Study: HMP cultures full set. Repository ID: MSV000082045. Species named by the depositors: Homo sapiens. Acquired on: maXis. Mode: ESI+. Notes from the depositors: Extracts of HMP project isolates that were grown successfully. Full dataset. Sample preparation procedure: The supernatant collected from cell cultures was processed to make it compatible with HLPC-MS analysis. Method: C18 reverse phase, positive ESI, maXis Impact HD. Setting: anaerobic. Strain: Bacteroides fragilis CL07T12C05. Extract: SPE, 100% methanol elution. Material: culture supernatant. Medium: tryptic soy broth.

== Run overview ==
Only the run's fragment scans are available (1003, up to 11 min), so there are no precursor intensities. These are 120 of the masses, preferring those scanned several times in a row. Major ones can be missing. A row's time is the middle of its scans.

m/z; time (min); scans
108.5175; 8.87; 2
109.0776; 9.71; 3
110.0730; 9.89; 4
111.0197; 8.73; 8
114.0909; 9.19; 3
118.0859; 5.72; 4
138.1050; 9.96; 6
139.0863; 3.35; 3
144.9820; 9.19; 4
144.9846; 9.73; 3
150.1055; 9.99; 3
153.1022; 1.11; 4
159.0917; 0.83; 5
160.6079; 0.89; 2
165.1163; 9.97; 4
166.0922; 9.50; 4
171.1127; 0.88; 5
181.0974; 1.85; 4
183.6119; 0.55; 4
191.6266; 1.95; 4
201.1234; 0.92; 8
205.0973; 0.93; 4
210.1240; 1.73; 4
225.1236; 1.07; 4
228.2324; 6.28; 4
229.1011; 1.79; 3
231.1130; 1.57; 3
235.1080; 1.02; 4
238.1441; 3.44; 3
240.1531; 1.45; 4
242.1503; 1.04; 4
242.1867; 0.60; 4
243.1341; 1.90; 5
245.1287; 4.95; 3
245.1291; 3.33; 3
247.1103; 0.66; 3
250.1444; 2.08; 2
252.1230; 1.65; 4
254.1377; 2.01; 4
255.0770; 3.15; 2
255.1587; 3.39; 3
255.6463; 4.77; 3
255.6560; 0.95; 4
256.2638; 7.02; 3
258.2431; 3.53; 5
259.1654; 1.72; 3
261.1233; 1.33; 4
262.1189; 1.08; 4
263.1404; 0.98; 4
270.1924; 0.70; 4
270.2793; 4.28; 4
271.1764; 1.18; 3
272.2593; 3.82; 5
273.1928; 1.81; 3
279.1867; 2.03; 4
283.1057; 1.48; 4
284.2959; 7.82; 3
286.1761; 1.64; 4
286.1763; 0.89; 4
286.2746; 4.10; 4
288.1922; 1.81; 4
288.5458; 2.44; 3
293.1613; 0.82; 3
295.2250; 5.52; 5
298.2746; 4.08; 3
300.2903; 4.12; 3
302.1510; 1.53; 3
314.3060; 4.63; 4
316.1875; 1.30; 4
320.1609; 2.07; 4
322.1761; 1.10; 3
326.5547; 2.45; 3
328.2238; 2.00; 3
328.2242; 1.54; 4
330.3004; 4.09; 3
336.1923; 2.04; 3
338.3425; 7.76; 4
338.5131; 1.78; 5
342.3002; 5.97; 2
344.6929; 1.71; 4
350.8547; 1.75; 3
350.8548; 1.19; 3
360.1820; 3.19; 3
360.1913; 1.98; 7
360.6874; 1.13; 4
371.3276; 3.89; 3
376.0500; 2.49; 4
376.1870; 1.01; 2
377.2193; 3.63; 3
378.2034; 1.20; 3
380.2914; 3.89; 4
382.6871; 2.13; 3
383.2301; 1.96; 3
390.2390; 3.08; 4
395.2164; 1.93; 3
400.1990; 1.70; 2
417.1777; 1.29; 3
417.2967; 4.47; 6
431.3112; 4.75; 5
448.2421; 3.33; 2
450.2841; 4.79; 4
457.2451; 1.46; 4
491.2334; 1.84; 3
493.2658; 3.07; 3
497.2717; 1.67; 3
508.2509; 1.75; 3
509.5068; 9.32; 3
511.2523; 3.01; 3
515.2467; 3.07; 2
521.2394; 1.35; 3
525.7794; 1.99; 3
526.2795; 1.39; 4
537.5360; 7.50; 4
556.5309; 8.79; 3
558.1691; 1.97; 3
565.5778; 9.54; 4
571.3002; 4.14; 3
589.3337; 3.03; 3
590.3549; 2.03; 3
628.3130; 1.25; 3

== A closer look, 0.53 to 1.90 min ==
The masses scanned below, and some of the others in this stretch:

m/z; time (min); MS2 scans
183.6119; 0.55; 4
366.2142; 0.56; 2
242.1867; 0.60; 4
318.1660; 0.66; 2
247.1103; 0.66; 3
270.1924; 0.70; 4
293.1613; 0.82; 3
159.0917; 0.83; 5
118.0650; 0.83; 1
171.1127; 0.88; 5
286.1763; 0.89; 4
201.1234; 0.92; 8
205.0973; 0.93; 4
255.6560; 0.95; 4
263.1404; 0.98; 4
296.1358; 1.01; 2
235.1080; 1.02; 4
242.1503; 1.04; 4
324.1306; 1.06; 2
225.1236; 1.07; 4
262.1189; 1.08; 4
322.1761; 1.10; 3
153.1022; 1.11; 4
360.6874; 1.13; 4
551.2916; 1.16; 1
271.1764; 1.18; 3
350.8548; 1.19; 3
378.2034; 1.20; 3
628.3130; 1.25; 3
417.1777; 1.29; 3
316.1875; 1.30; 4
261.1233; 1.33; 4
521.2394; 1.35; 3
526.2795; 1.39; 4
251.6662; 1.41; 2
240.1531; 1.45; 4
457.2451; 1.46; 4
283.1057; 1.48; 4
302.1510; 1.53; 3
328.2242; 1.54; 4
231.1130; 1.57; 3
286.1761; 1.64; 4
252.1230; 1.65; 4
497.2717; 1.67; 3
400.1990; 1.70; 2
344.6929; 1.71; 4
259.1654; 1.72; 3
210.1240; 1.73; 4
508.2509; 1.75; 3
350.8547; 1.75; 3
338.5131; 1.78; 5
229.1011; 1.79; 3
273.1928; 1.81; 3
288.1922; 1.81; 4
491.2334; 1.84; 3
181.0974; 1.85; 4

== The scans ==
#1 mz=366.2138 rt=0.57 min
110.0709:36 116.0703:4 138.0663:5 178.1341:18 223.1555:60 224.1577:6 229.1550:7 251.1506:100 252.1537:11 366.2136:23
Likely formula C17H27N5O4 ([M+H]+, ion C17H28N5O4+). Class: Carboxylic acids and derivatives.
Assigned peaks: 110.0709: C5H8N3+ | 138.0663: C6H8N3O+ | 178.1341: C10H16N3+ | 223.1555: C11H19N4O+ | 229.1550: C11H21N2O3+ | 251.1506: C12H19N4O2+ | 366.2136: C17H28N5O4+ precursor
Ranked candidates for C17H27N5O4 [M+H]+: 44% CC(C)CC(NC(=O)C(N)Cc1cnc[nH]1)C(=O)N1CCCC1C(=O)O | 16% CCC(C)C(NC(=O)C(N)Cc1cnc[nH]1)C(=O)N1CCCC1C(=O)O | 40% none of these

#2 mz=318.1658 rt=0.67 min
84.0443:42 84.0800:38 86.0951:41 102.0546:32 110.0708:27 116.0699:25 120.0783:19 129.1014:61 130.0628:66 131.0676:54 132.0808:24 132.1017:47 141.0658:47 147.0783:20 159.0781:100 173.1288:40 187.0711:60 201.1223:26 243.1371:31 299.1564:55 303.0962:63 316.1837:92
[M+H]+ of C13H23N3O6; a weak lead is Gly-Glu-Leu, CC(C)CC(NC(=O)C(CCC(=O)O)NC(=O)CN)C(=O)O or something close to it. Class: Carboxylic acids and derivatives. A better scan would help confirm this.
Assigned peaks: 84.0443: C4H6NO+ | 84.0800: C5H10N+ | 86.0951: C5H12N+ | 102.0546: C4H8NO2+ | 110.0708: C5H8N3+ | 116.0699: C5H10NO2+ | 129.1014: C6H13N2O+ | 132.0808: C9H10N+ | 132.1017: C6H14NO2+ | 141.0658: C6H9N2O2+ | 147.0783: C8H9N3+• | 159.0781: C9H9N3+• | 173.1288: C8H17N2O2+ | 187.0711: C7H11N2O4+ | 201.1223: C9H17N2O3+
Ranked candidates for C13H23N3O6 [M+H]+: 30% Gly-Glu-Leu, CC(C)CC(NC(=O)C(CCC(=O)O)NC(=O)CN)C(=O)O | 8% Gly-Glu-Ile, CCC(C)C(NC(=O)C(CCC(=O)O)NC(=O)CN)C(=O)O | 62% none of these

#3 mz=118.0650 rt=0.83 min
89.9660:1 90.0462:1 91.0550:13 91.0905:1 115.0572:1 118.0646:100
Ion formula C8H8N+; adduct and structure open.
Assigned peaks: 91.0550: C7H7+ (HCN lost) | 118.0646: C8H8N+ precursor

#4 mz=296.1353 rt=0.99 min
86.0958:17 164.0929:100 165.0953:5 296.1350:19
Level 3: C12H17N5O4 | [M+H]+ | N6,N6-Dimethyladenosine or isomer | CN(C)c1ncnc2c1ncn2C1OC(CO)C(O)C1O. Class: Nucleosides, nucleotides, and analogues > Purine nucleosides.
Assigned peaks: 164.0929: C7H10N5+ | 296.1350: C12H18N5O4+ precursor

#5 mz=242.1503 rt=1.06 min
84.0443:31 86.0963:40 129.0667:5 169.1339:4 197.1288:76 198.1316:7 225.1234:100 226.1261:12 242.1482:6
[M+H]+ of C11H19N3O3; a weak lead is CC(C)CC1NC(=O)C(CCC(N)=O)NC1=O or something close to it. Class: Carboxylic acids and derivatives.
Assigned peaks: 84.0443: C4H6NO+ | 86.0963: C5H12N+ | 129.0667: C5H9N2O2+ | 197.1288: C10H17N2O2+ (CH3NO lost) | 225.1234: C11H17N2O3+ (NH3 lost) | 242.1482: C11H20N3O3+ precursor

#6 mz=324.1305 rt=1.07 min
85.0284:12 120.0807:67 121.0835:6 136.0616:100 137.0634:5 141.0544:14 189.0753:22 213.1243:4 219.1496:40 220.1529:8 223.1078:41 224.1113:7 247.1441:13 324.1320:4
Likely formula C13H17N5O5 ([M+H]+, ion C13H18N5O5+). Class: Purine nucleosides.
Assigned peaks: 85.0284: C4H5O2+ | 120.0807: C8H10N+ | 136.0616: C5H6N5+ | 141.0544: C7H9O3+ | 223.1078: C11H15N2O3+ | 324.1320: C13H18N5O5+ precursor
Ranked candidates for C13H17N5O5 [M+H]+: 17% CCC(=O)OC1C(O)C(CO)OC1n1cnc2c(N)ncnc21 | 12% CCOC1OC2C(CO)OC(n3cnc4c(N)ncnc43)C2O1 | 71% none of these

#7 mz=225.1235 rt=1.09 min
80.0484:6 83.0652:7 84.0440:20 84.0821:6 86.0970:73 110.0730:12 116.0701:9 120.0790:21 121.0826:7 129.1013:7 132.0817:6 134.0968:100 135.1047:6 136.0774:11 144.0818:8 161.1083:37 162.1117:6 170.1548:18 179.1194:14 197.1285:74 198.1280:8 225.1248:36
Comes out with scan 5, and together they fit one molecule, C11H19N3O3, as [M+H]+ there and [M+H-NH3]+ here. So this ion is probably C11H17N2O3+.
Assigned peaks: 80.0484: C5H6N+ | 84.0440: C4H6NO+ | 86.0970: C5H12N+ | 116.0701: C5H10NO2+ | 129.1013: C6H13N2O+ (C5H4O2 lost) | 132.0817: C9H10N+ (C2H7NO3 lost) | 134.0968: C9H12N+ (C2H5NO3 lost) | 161.1083: C10H13N2+ (CH2O2 + H2O lost) | 197.1285: C10H17N2O2+ (CO lost) | 225.1248: C11H17N2O3+ precursor

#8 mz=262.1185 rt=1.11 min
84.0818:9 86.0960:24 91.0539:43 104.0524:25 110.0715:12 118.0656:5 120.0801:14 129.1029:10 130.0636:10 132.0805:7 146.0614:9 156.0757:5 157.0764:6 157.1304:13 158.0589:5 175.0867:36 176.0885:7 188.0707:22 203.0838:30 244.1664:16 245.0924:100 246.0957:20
Likely formula C13H15N3O3 ([M+H]+, ion C13H16N3O3+).
Assigned peaks: 84.0818: C5H10N+ | 86.0960: C5H12N+ | 91.0539: C7H7+ | 110.0715: C5H8N3+ | 118.0656: C8H8N+ | 120.0801: C8H10N+ | 132.0805: C9H10N+ | 156.0757: C6H10N3O2+ | 157.0764: C10H9N2+ | 158.0589: C10H8NO+ | 175.0867: C10H11N2O+ (C3H5NO2 lost) | 188.0707: C11H10NO2+ (C2H6N2O lost) | 245.0924: C13H13N2O3+ (NH3 lost)
Ranked candidates for C13H15N3O3 [M+H]+: 21% 2-[(2S,5S)-5-benzyl-3,6-dioxopiperazin-2-yl]acetamide, NC(=O)CC1NC(=O)C(Cc2ccccc2)NC1=O (in silico) | 79% none of these

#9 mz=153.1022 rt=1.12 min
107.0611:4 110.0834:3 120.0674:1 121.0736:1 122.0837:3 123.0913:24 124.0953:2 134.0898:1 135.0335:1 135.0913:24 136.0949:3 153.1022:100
Likely formula C8H12N2O ([M+H]+, ion C8H13N2O+).
Assigned peaks: 107.0611: C6H7N2+ (C2H6O lost) | 122.0837: C7H10N2+• | 123.0913: C7H11N2+ (CH2O lost) | 135.0913: C8H11N2+ (H2O lost) | 153.1022: C8H13N2O+ precursor

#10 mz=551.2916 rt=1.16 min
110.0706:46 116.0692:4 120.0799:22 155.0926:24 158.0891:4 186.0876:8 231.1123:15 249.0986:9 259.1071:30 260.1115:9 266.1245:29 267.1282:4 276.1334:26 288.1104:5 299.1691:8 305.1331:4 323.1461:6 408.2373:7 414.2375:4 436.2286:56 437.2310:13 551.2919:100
Likely formula C24H38N8O7 ([M+H]+, ion C24H39N8O7+). Class: Polypeptides.
Assigned peaks: 110.0706: C5H8N3+ | 120.0799: C8H10N+ | 155.0926: C6H11N4O+ | 186.0876: C7H12N3O3+ | 231.1123: C13H15N2O2+ | 249.0986: C11H13N4O3+ | 259.1071: C14H15N2O3+ | 276.1334: C14H18N3O3+ | 436.2286: C19H30N7O5+ | 551.2919: C24H39N8O7+ precursor
Ranked candidates for C24H38N8O7 [M+H]+: 7% CCC(C)C(NC(=O)CNC(=O)C(CCC(N)=O)NC(=O)C(N)Cc1cnc[nH]1)C(=O)N1CCCC1C(=O)O (in silico) | 5% CC(C)CC(NC(=O)CNC(=O)C(CCC(N)=O)NC(=O)C(N)Cc1cnc[nH]1)C(=O)N1CCCC1C(=O)O (in silico) | 88% none of these

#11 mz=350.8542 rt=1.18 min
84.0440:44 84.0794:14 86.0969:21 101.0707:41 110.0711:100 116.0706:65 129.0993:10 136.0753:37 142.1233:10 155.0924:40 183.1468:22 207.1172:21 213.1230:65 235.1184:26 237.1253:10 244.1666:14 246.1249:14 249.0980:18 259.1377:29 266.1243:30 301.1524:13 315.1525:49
Small ions: 142.1233 C8H16NO+, 116.0706 C5H10NO2+, 101.0707 C4H9N2O+, 86.0969 C5H12N+, 84.0440 C4H6NO+. No formula scored well. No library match.

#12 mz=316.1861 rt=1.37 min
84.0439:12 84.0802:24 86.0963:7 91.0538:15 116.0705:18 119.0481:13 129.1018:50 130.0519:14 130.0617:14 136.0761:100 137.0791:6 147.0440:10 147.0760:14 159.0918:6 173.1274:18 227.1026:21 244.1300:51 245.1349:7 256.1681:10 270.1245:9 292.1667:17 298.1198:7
Likely formula C14H25N3O5 ([M+H]+, ion C14H26N3O5+).
Assigned peaks: 84.0439: C4H6NO+ | 84.0802: C5H10N+ | 86.0963: C5H12N+ | 91.0538: C7H7+ | 116.0705: C5H10NO2+ | 119.0481: C8H7O+ | 129.1018: C6H13N2O+ | 130.0519: C8H6N2+• | 130.0617: C4H8N3O2+ | 136.0761: C8H10NO+ | 147.0440: C9H7O2+ | 147.0760: C5H11N2O3+ | 159.0918: C10H11N2+ | 173.1274: C8H17N2O2+ | 227.1026: C10H15N2O4+ (C4H11NO lost)

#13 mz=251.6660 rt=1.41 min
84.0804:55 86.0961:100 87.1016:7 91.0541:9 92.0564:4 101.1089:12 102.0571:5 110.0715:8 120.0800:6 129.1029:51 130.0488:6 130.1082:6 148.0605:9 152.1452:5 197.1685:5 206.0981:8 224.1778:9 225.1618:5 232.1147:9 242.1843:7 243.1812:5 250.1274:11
No formula scored well. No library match.

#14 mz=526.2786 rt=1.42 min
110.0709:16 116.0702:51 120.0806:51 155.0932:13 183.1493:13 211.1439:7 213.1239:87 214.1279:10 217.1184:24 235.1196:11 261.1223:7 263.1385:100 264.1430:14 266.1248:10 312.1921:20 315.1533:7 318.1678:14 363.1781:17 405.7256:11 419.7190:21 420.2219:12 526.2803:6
Small ions: 120.0806 C8H10N+, 116.0702 C5H10NO2+. No formula scored well. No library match.

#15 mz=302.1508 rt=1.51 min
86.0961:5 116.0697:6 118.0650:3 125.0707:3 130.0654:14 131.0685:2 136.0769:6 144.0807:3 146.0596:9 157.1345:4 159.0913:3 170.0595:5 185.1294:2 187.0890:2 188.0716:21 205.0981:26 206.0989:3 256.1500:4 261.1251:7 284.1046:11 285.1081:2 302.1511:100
Likely formula C16H19N3O3 ([M+H]+, ion C16H20N3O3+). Class: Carboxylic acids and derivatives.
Assigned peaks: 86.0961: C5H12N+ | 116.0697: C5H10NO2+ | 118.0650: C8H8N+ | 125.0707: C6H9N2O+ | 130.0654: C9H8N+ | 144.0807: C10H10N+ | 146.0596: C9H8NO+ | 159.0913: C10H11N2+ | 170.0595: C11H8NO+ | 188.0716: C11H10NO2+ | 205.0981: C11H13N2O2+ (C5H7NO lost) | 302.1511: C16H20N3O3+ precursor
Ranked candidates for C16H19N3O3 [M+H]+: 43% prolyltryptophan, O=C(O)C(Cc1c[nH]c2ccccc12)NC(=O)C1CCCN1 | 57% none of these

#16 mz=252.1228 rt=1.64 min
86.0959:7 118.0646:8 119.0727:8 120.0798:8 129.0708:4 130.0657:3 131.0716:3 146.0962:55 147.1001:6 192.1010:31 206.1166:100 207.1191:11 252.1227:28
Likely formula C13H17NO4 ([M+H]+, ion C13H18NO4+). Class: Carboxylic acids and derivatives.
Assigned peaks: 86.0959: C5H12N+ | 118.0646: C8H8N+ | 120.0798: C8H10N+ | 129.0708: C10H9+ | 146.0962: C10H12N+ | 192.1010: C11H14NO2+ (C2H4O2 lost) | 206.1166: C12H16NO2+ (CH2O2 lost) | 252.1227: C13H18NO4+ precursor
Ranked candidates for C13H17NO4 [M+H]+: 10% COC(=O)C(C)NC(Cc1ccccc1)C(=O)O (in silico) | 8% 1-methyl hydrogen 3-phenyl-2(s),2'(s)-iminodipropionate, COC(=O)C(Cc1ccccc1)NC(C)C(=O)O | 4% CC(CC(=O)O)NC(Cc1ccccc1)C(=O)O (in silico) | 78% none of these

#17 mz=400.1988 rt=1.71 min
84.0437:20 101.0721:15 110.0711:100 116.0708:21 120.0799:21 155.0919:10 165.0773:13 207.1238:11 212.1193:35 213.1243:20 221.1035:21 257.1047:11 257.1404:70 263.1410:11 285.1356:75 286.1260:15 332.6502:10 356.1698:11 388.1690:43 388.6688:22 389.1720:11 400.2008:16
Small ions: 116.0708 C5H10NO2+. No formula scored well. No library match.

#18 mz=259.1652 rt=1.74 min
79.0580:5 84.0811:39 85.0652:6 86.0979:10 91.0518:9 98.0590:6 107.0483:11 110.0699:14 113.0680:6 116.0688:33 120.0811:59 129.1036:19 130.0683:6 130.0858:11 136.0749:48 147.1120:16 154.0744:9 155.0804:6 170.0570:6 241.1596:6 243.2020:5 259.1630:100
Ion formula probably C12H23N2O4+.
Assigned peaks: 84.0811: C5H10N+ | 85.0652: C5H9O+ | 98.0590: C5H8NO+ | 107.0483: C7H7O+ | 120.0811: C8H10N+ | 130.0858: C6H12NO2+ | 136.0749: C8H10NO+ | 147.1120: C6H15N2O2+ | 154.0744: C7H10N2O2+• | 155.0804: C7H11N2O2+ | 170.0570: C8H10O4+• | 259.1630: C12H23N2O4+ precursor
Ranked candidates for C12H22N2O4 [M+H]+: 29% N6-Cyclopentyloxycarbon-yl-lysine (Cyc), NC(CCCCNC(=O)OC1CCCC1)C(=O)O | 71% none of these

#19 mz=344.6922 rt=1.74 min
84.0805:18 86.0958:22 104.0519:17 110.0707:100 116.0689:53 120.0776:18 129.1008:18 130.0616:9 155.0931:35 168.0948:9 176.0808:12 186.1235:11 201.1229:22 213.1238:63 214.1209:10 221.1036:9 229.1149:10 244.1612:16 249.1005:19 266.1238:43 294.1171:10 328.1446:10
Small ions: 86.0958 C5H12N+, 84.0805 C5H10N+. No formula scored well. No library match.

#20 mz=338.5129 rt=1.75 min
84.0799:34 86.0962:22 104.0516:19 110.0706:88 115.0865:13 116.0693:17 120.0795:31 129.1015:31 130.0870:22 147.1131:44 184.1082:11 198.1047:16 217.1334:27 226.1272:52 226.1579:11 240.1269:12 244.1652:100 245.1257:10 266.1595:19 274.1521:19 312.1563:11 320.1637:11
Small ions: 130.0870 C6H12NO2+, 116.0693 C5H10NO2+, 115.0865 C5H11N2O+, 86.0962 C5H12N+, 84.0799 C5H10N+. No formula scored well. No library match.

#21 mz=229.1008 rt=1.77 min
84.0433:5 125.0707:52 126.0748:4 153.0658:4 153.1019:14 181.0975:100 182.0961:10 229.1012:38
[M+H]+ of C10H16N2O2S; a weak lead is cyclo(methionylpropyl), CSCCC1NC(=O)C2CCCN2C1=O or something close to it.
Assigned peaks: 84.0433: C4H6NO+ | 125.0707: C6H9N2O+ | 153.0658: C7H9N2O2+ (C3H8S lost) | 153.1019: C8H13N2O+ (C2H4OS lost) | 181.0975: C9H13N2O2+ (CH4S lost) | 229.1012: C10H17N2O2S+ precursor

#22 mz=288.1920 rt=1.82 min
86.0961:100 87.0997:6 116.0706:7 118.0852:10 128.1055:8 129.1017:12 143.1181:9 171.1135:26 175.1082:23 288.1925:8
[M+H]+ of C13H25N3O4; a weak lead is Ile-Gly-Val, CCC(C)C(N)C(=O)NCC(=O)NC(C(=O)O)C(C)C or something close to it. Class: Polypeptides.
Assigned peaks: 86.0961: C5H12N+ | 116.0706: C5H10NO2+ | 118.0852: C5H12NO2+ | 128.1055: C7H14NO+ | 129.1017: C6H13N2O+ | 143.1181: C7H15N2O+ | 171.1135: C8H15N2O2+ | 175.1082: C7H15N2O3+ | 288.1925: C13H26N3O4+ precursor

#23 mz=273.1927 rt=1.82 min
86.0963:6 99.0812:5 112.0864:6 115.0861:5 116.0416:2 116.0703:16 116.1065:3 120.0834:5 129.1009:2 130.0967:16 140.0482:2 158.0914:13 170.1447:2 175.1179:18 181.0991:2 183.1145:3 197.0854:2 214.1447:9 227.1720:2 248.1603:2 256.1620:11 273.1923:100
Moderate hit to Arg-C6:0, CCCCCC(=O)NC(CCCN=C(N)N)C(=O)O; C12H24N4O3 as [M+H]+. The formula is firmer than the structure.
Assigned peaks: 99.0812: C6H11O+ | 112.0864: C5H10N3+ | 115.0861: C5H11N2O+ | 116.0703: C5H10NO2+ | 116.1065: C6H14NO+ | 130.0967: C5H12N3O+ | 158.0914: C6H12N3O2+ | 175.1179: C6H15N4O2+ (C6H10O lost) | 214.1447: C11H20NO3+ (CH5N3 lost) | 273.1923: C12H25N4O3+ precursor

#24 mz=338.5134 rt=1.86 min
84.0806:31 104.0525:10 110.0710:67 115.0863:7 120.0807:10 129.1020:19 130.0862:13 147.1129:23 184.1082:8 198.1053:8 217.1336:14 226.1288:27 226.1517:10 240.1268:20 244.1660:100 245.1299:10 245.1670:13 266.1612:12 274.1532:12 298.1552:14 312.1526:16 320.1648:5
Small ions: 120.0807 C8H10N+, 115.0863 C5H11N2O+, 84.0806 C5H10N+. No formula scored well. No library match.

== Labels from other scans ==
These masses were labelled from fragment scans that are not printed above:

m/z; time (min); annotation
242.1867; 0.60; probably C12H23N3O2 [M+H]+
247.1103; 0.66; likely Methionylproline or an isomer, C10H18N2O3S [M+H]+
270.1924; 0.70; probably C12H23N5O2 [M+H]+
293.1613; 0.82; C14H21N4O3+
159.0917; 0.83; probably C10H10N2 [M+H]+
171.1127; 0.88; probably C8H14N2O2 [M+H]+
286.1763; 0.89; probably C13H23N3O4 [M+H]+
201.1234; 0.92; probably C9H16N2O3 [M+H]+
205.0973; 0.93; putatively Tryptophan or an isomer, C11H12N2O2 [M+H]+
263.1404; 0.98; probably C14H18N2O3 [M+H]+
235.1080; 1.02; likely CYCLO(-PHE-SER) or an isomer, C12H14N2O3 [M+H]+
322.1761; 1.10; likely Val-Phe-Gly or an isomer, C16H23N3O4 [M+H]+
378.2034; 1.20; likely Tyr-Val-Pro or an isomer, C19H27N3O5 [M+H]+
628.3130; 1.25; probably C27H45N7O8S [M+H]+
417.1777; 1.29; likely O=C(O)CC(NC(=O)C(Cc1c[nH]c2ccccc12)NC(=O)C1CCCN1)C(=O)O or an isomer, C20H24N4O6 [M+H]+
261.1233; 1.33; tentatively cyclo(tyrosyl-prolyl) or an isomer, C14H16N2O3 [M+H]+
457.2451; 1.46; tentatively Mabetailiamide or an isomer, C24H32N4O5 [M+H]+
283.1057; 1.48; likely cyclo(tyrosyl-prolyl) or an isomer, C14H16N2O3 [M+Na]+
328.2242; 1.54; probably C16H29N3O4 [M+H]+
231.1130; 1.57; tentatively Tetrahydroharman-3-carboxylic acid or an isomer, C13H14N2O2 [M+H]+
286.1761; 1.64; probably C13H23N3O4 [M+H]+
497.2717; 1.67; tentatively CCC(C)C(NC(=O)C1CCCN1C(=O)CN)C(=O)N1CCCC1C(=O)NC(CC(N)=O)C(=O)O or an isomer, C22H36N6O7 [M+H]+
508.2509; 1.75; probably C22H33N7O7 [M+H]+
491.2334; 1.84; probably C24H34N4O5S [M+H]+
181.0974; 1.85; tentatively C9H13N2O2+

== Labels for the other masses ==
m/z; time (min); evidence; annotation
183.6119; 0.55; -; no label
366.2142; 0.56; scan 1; probably C17H27N5O4 [M+H]+
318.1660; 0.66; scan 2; tentatively Gly-Glu-Leu or an isomer, C13H23N3O6 [M+H]+
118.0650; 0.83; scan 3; C8H8N+
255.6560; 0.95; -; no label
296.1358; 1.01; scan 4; tentatively N6,N6-Dimethyladenosine or an isomer, C12H17N5O4 [M+H]+
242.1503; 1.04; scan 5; tentatively CC(C)CC1NC(=O)C(CCC(N)=O)NC1=O or an isomer, C11H19N3O3 [M+H]+
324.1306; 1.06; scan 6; probably C13H17N5O5 [M+H]+
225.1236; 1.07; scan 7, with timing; probably [M+H-NH3]+ of the molecule that gives 242.1503 (tentatively CC(C)CC1NC(=O)C(CCC(N)=O)NC1=O or an isomer)
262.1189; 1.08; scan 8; probably C13H15N3O3 [M+H]+
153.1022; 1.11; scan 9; probably C8H12N2O [M+H]+
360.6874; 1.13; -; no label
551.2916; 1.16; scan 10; probably C24H38N8O7 [M+H]+
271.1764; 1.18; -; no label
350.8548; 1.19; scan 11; no label
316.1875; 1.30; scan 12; probably C14H25N3O5 [M+H]+
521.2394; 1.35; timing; probably [2M+H]+ of the molecule that gives 261.1233 (tentatively cyclo(tyrosyl-prolyl) or an isomer)
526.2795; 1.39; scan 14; no label
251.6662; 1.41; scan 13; no label
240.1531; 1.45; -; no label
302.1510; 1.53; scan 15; probably C16H19N3O3 [M+H]+
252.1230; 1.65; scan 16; probably C13H17NO4 [M+H]+
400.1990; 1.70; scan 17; no label
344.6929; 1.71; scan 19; no label
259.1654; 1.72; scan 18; tentatively C12H23N2O4+
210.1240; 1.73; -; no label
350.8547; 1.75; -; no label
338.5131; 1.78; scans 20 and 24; no label
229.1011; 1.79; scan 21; tentatively cyclo(methionylpropyl) or an isomer, C10H16N2O2S [M+H]+
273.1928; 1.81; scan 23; tentatively Arg-C6:0 or an isomer, C12H24N4O3 [M+H]+
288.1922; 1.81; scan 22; tentatively Ile-Gly-Val or an isomer, C13H25N3O4 [M+H]+

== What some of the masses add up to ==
- At 1.04 min, 2 masses probably come from one molecule, tentatively CC(C)CC1NC(=O)C(CCC(N)=O)NC1=O or an isomer (C11H19N3O3): 242.1503 [M+H]+ and 225.1236 [M+H-NH3]+.
- At 1.33 min, 2 masses probably come from one molecule, tentatively cyclo(tyrosyl-prolyl) or an isomer (C14H16N2O3): 261.1233 [M+H]+ and 521.2394 [2M+H]+.